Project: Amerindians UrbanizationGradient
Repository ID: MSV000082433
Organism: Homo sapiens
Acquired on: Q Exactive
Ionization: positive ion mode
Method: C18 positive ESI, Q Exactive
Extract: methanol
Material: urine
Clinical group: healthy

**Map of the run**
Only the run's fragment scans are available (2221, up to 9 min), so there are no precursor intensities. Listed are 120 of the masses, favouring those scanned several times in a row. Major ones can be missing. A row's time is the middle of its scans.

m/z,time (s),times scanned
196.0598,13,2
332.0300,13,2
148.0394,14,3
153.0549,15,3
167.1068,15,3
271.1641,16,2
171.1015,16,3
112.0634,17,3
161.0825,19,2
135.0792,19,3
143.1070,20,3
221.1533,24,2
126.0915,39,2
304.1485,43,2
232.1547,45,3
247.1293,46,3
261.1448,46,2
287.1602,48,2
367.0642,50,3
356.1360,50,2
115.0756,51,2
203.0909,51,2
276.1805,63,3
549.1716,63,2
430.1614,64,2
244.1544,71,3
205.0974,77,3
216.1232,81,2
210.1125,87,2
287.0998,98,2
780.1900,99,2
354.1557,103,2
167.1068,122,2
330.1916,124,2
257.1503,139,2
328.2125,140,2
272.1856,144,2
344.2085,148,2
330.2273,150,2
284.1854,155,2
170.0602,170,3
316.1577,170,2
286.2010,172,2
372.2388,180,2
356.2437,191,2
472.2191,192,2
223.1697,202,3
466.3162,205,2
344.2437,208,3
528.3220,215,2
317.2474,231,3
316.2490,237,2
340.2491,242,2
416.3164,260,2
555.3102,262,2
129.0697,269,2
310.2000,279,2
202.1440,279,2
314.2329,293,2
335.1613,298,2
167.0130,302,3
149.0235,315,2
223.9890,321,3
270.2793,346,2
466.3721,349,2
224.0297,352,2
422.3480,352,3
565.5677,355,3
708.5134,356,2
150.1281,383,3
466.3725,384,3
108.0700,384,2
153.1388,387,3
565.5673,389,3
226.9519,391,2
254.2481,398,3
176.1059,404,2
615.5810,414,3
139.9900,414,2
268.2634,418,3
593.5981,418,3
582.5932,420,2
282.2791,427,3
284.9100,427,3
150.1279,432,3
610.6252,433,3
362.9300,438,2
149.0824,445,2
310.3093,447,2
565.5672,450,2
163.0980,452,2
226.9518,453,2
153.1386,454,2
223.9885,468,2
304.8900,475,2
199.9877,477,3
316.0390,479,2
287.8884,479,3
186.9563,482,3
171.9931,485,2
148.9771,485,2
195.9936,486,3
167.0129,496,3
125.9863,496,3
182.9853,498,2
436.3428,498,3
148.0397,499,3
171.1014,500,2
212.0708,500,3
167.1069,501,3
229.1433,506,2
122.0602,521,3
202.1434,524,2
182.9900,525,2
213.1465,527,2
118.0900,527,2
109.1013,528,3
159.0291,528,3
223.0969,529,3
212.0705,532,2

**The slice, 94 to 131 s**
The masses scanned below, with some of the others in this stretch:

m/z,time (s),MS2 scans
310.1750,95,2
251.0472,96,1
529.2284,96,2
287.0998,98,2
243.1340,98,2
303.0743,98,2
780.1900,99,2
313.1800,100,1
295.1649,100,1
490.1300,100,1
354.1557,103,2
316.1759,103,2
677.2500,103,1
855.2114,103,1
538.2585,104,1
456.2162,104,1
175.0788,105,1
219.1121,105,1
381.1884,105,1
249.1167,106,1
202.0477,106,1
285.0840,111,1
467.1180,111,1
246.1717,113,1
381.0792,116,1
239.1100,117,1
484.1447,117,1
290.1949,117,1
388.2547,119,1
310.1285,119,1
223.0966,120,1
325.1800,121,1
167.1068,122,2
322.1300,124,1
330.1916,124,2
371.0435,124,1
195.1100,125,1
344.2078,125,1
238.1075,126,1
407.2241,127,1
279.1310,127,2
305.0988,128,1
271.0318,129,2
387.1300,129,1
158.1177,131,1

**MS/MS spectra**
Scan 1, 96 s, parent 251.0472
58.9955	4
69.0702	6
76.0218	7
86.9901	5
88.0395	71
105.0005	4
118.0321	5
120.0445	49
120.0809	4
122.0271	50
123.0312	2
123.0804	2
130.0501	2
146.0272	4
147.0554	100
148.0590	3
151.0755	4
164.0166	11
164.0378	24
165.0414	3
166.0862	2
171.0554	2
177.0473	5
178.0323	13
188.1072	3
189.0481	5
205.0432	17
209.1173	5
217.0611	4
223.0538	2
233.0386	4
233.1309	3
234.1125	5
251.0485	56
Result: Ion C11H11N2O3S+, likely [M+H]+ of C11H10N2O3S; structure open. (p = 0.94).
Candidates for C11H10N2O3S [M+H]+, with the chance of each:
- O=C(O)C1CSC2(N1)C(=O)Nc1ccccc12: 0.26
- O=C(O)C1CSC2Nc3ccccc3C(=O)N21 (in silico): 0.09
- not listed: 0.65
Peak assignments:
- 58.9955: C2H3S+
- 76.0218: C2H6NS+
- 86.9901: C3H3OS+
- 88.0395: C3H6NO2+
- 105.0005: C3H5O2S+
- 120.0445: C7H6NO+
- 147.0554: C8H7N2O+
- 164.0166: C8H6NOS+ (C3H5NO2 lost)
- 177.0473: C9H9N2S+ (C2H2O3 lost)
- 178.0323: C9H8NOS+ (C2H3NO2 lost)
- 189.0481: C10H9N2S+ (CH2O3 lost)
- 205.0432: C10H9N2OS+ (CH2O2 lost)
- 251.0485: precursor

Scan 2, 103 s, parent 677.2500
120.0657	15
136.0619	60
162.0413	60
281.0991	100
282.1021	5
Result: Fragments with one fitting formula: 162.0413 C6H4N5O+, 136.0619 C5H6N5+, 120.0657 C4H10NO3+. Commonly read as 136.0619 (protonated adenine), though other structures fit.

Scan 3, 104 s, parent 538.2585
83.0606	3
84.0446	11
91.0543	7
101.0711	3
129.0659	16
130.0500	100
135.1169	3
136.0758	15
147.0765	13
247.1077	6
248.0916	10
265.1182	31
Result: Formula candidates: C26H40N3O7S+ 0.47. Fragments with one fitting formula: 147.0765 C5H11N2O3+, 136.0758 C8H10NO+, 130.0500 C5H8NO3+, 129.0659 C5H9N2O2+, 91.0543 C7H7+, 84.0446 C4H6NO+.

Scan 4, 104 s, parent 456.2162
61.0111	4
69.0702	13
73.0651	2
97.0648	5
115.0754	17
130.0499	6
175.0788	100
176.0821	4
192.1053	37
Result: Formula candidates: C21H34N3O6S+ 0.68. Top candidate: [M+H]+ of C21H33N3O6S. Assuming C21H34N3O6S+: fragments: 192.1053 C8H18NO2S+, 175.0788 C8H15O2S+, 130.0499 C5H8NO3+, 115.0754 C6H11O2+, 97.0648 C6H9O+, 69.0702 C5H9+, 61.0111 C2H5S+.

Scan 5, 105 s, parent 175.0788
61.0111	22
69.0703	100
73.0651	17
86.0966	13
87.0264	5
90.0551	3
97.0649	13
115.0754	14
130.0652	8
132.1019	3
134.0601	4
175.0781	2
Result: Fragments with one fitting formula: 115.0754 C6H11O2+, 97.0649 C6H9O+, 73.0651 C4H9O+, 69.0703 C5H9+.

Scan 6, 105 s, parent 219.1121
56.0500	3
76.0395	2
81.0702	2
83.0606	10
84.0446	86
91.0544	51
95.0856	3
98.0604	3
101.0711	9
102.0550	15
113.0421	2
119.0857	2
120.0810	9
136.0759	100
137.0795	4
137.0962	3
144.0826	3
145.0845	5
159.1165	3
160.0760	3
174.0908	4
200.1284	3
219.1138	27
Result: Ion C12H15N2O2+, likely [M+H]+ of C12H14N2O2; structure open. (p = 0.85).
Peak assignments:
- 83.0606: C4H7N2+
- 84.0446: C4H6NO+
- 91.0544: C7H7+
- 101.0711: C4H9N2O+
- 102.0550: C4H8NO2+
- 120.0810: C8H10N+ (C4H5NO2 lost)
- 136.0759: C8H10NO+ (C4H5NO lost)
- 219.1138: precursor

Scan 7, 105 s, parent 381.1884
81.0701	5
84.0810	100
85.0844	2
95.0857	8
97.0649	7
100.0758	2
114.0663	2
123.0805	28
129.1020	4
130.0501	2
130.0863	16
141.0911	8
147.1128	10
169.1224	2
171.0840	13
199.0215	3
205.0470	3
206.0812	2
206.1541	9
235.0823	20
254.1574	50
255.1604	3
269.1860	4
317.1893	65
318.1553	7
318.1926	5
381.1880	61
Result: Formula candidates: C16H33N2O4S2+ 0.25. Fragments with one fitting formula: 147.1128 C6H15N2O2+, 141.0911 C8H13O2+, 130.0863 C6H12NO2+, 123.0805 C8H11O+, 97.0649 C6H9O+, 95.0857 C7H11+, 84.0810 C5H10N+, 81.0701 C6H9+. Commonly read as 84.0810 (lysine or pipecolate immonium), though other structures fit.

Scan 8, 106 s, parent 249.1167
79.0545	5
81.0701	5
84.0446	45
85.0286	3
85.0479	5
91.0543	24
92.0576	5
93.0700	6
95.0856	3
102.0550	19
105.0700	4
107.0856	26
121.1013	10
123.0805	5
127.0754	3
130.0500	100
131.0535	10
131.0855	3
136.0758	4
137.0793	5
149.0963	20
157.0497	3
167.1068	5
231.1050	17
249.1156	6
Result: Fragments with one fitting formula: 121.1013 C9H13+, 107.0856 C8H11+, 93.0700 C7H9+, 91.0543 C7H7+. Commonly read as 91.0543 (benzyl or tropylium), though other structures fit.

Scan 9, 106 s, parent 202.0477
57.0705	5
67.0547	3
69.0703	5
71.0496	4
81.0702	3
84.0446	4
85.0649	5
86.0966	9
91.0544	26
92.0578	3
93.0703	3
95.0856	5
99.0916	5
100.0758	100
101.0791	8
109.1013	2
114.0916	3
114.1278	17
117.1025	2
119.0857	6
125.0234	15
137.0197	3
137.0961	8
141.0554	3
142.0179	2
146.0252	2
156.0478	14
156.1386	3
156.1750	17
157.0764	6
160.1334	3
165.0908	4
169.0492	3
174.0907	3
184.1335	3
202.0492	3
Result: Ion formula C9H9NNaO3+; adduct and structure open. This ion alone may not settle the call. Some main peaks are unassigned, so the spectrum may be mixed.

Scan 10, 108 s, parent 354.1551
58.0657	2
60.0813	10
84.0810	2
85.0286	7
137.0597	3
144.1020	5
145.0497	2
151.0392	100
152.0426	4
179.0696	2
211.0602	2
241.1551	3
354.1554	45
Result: Ion formula C17H24NO7+; adduct and structure open. (p = 0.98).
Peak assignments:
- 60.0813: C3H10N+
- 85.0286: C4H5O2+
- 144.1020: C7H14NO2+
- 151.0392: C8H7O3+
- 354.1554: precursor

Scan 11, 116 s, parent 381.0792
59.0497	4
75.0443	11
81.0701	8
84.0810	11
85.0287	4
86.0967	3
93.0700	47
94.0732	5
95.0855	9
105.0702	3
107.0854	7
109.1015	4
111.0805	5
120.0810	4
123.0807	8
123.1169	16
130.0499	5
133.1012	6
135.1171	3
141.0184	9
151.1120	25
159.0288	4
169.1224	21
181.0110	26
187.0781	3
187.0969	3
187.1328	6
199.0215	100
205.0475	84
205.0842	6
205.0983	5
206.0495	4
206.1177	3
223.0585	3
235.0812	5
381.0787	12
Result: Formula candidates: C13H21N2O7S2+ 0.53. Top candidate: [M+H]+ of C13H20N2O7S2. Assuming C13H21N2O7S2+: fragment formulas: 235.0812 C9H15O7+, 205.0983 C11H13N2O2+, 205.0475 C7H13N2OS2+, 187.1328 C10H19O3+, 169.1224 C10H17O2+, 151.1120 C10H15O+, 141.0184 C6H5O4+, 133.1012 C10H13+, 130.0499 C5H8NO3+, 123.1169 C9H15+, 123.0807 C8H11O+, 111.0805 C7H11O+, 107.0854 C8H11+, 95.0855 C7H11+, 93.0700 C7H9+, 84.0810 C5H10N+, 81.0701 C6H9+, 75.0443 C3H7O2+. Neutral losses: C6H8O6 to 205.0475.

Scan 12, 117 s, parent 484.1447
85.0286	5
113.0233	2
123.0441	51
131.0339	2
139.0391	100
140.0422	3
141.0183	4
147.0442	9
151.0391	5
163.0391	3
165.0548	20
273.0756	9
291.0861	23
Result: Ion C21H26NO12+, likely [M+NH4]+ of C21H22O12; structure open. (p = 1.00). Likely class: Flavonoids.
Candidates for C21H22O12 [M+NH4]+, with the chance of each:
- Epicatechin-3'-glucuronide, O=C(O)C1OC(Oc2cc(C3Oc4cc(O)cc(O)c4CC3O)ccc2O)C(O)C(O)C1O: 0.05
- Epicatechin 3-glucuronide, O=C(O)C1OC(OC2Cc3c(O)cc(O)cc3OC2c2ccc(O)c(O)c2)C(O)C(O)C1O: 0.04
- Epicatechin-7-glucuronide, O=C(O)C1OC(Oc2cc(O)c3c(c2)OC(c2ccc(O)c(O)c2)C(O)C3)C(O)C(O)C1O: 0.04
- Catechin 5-glucuronide, O=C(O)C1OC(Oc2cc(O)cc3c2CC(O)C(c2ccc(O)c(O)c2)O3)C(O)C(O)C1O: 0.04
- Epicatechin-4'-glucuronide, O=C(O)C1OC(Oc2ccc(C3Oc4cc(O)cc(O)c4CC3O)cc2O)C(O)C(O)C1O: 0.03
- not listed: 0.80
Peak assignments:
- 85.0286: C4H5O2+
- 123.0441: C7H7O2+
- 139.0391: C7H7O3+
- 147.0442: C9H7O2+
- 151.0391: C8H7O3+
- 165.0548: C9H9O3+
- 273.0756: C15H13O5+
- 291.0861: C15H15O6+

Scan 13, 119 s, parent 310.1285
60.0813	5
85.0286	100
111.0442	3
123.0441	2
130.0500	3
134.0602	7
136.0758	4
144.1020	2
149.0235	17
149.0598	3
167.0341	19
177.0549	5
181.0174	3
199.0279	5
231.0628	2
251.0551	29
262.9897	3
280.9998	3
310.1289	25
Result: Ion formula C15H20NO6+; adduct and structure open. (p = 0.94).
Peak assignments:
- 60.0813: C3H10N+
- 85.0286: C4H5O2+
- 134.0602: C8H8NO+
- 149.0235: C8H5O3+
- 167.0341: C8H7O4+
- 177.0549: C10H9O3+
- 251.0551: C12H11O6+ (C3H9N lost)
- 310.1289: precursor

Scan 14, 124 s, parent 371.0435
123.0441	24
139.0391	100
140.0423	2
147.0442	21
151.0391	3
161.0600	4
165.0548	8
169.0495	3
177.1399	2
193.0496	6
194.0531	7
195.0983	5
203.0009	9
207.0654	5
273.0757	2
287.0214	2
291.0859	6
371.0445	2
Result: Ion C15H15O9S+, likely [M+H]+ of C15H14O9S; structure open. (p = 0.97). Likely class: Flavonoids.
Candidates for C15H14O9S [M+H]+, with the chance of each:
- Catechin 3'-sulfate, O=S(=O)(O)Oc1cc(C2Oc3cc(O)cc(O)c3CC2O)ccc1O: 0.06
- Catechin 4'-sulfate, O=S(=O)(O)Oc1ccc(C2Oc3cc(O)cc(O)c3CC2O)cc1O: 0.04
- not listed: 0.90
Peak assignments:
- 123.0441: C7H7O2+
- 139.0391: C7H7O3+
- 147.0442: C9H7O2+
- 165.0548: C9H9O3+
- 193.0496: C10H9O4+
- 203.0009: C7H7O5S+
- 207.0654: C11H11O4+
- 291.0859: C15H15O6+ (SO3 lost)
- 371.0445: precursor

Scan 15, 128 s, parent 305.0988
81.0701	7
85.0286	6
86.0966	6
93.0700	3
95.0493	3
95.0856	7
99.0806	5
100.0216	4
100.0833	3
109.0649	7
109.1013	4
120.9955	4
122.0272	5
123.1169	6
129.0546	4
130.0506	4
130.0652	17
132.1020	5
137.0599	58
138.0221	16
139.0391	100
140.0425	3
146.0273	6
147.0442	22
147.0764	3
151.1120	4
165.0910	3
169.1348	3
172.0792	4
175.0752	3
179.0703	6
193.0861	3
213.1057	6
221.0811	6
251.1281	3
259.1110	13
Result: Formula candidates: C12H21N2O3S2+ 0.53; C11H17N2O8+ 0.12. Top candidate: [M+H]+ of C12H20N2O3S2. Assuming C12H21N2O3S2+: assigned ions: 259.1110 C11H19N2O3S+, 213.1057 C10H17N2OS+, 179.0703 C10H11O3+, 151.1120 C10H15O+, 147.0442 C9H7O2+, 146.0273 C5H8NO2S+, 139.0391 C7H7O3+, 138.0221 C3H8NO3S+, 137.0599 C8H9O2+, 132.1020 C6H14NO2+, 130.0652 C9H8N+, 130.0506 C5H8NO3+, 123.1169 C9H15+, 122.0272 C3H8NO2S+, 109.0649 C7H9O+, 100.0216 C4H6NS+, 99.0806 C6H11O+, 95.0856 C7H11+, 86.0966 C5H12N+, 85.0286 C4H5O2+, 81.0701 C6H9+.

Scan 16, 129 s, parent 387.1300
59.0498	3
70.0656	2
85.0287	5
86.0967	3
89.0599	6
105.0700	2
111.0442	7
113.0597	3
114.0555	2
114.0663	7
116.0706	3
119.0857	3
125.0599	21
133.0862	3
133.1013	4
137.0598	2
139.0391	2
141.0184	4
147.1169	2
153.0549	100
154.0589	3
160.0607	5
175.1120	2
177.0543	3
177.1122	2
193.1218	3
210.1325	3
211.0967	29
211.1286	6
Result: Ion C17H23O10+, likely [M+H]+ of C17H22O10; structure open. (p = 0.88). Likely class: Organooxygen compounds.
Peak assignments:
- 85.0287: C4H5O2+
- 89.0599: C4H9O2+
- 111.0442: C6H7O2+
- 125.0599: C7H9O2+
- 133.1013: C10H13+
- 141.0184: C6H5O4+
- 153.0549: C8H9O3+
- 211.0967: C11H15O4+

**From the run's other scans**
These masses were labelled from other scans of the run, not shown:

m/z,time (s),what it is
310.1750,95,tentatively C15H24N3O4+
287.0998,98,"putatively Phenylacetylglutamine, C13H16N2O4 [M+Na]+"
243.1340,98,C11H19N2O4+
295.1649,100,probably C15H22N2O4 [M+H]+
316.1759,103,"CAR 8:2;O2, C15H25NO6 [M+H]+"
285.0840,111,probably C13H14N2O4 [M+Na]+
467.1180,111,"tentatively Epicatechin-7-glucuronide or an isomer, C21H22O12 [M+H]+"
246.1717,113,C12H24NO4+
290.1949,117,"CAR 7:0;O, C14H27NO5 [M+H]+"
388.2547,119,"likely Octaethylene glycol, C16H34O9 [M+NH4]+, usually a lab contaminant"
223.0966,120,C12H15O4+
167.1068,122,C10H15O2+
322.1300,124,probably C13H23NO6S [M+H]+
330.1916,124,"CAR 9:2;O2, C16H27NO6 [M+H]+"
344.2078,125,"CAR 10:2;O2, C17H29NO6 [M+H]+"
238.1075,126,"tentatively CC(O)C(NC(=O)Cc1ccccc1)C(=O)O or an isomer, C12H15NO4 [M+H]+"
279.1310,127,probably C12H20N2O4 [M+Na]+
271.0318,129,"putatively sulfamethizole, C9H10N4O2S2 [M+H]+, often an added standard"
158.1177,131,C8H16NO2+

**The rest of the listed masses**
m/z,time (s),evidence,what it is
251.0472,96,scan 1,probably C11H10N2O3S [M+H]+
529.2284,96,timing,probably [2M+H]+ of the molecule that gives 287.0998 (putatively Phenylacetylglutamine)
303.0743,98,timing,probably [M+K]+ of the molecule that gives 287.0998 (putatively Phenylacetylglutamine)
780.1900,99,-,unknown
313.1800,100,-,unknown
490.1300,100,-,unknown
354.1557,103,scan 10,C17H24NO7+
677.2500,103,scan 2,unknown
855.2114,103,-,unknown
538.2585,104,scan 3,unknown
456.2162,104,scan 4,unknown
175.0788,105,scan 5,unknown
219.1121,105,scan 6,probably C12H14N2O2 [M+H]+
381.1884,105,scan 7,unknown
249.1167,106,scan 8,unknown
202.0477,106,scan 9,probably C9H9NNaO3+ (the spectrum may be mixed)
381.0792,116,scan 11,unknown
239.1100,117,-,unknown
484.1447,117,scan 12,probably C21H22O12 [M+NH4]+
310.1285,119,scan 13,C15H20NO6+
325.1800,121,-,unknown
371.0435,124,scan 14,probably C15H14O9S [M+H]+
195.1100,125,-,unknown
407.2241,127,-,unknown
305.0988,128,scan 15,unknown
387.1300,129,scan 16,probably C17H22O10 [M+H]+

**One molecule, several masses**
- At 98 s, 3 masses probably come from one molecule, putatively Phenylacetylglutamine (C13H16N2O4): 287.0998 [M+Na]+, 303.0743 [M+K]+ and 529.2284 [2M+H]+.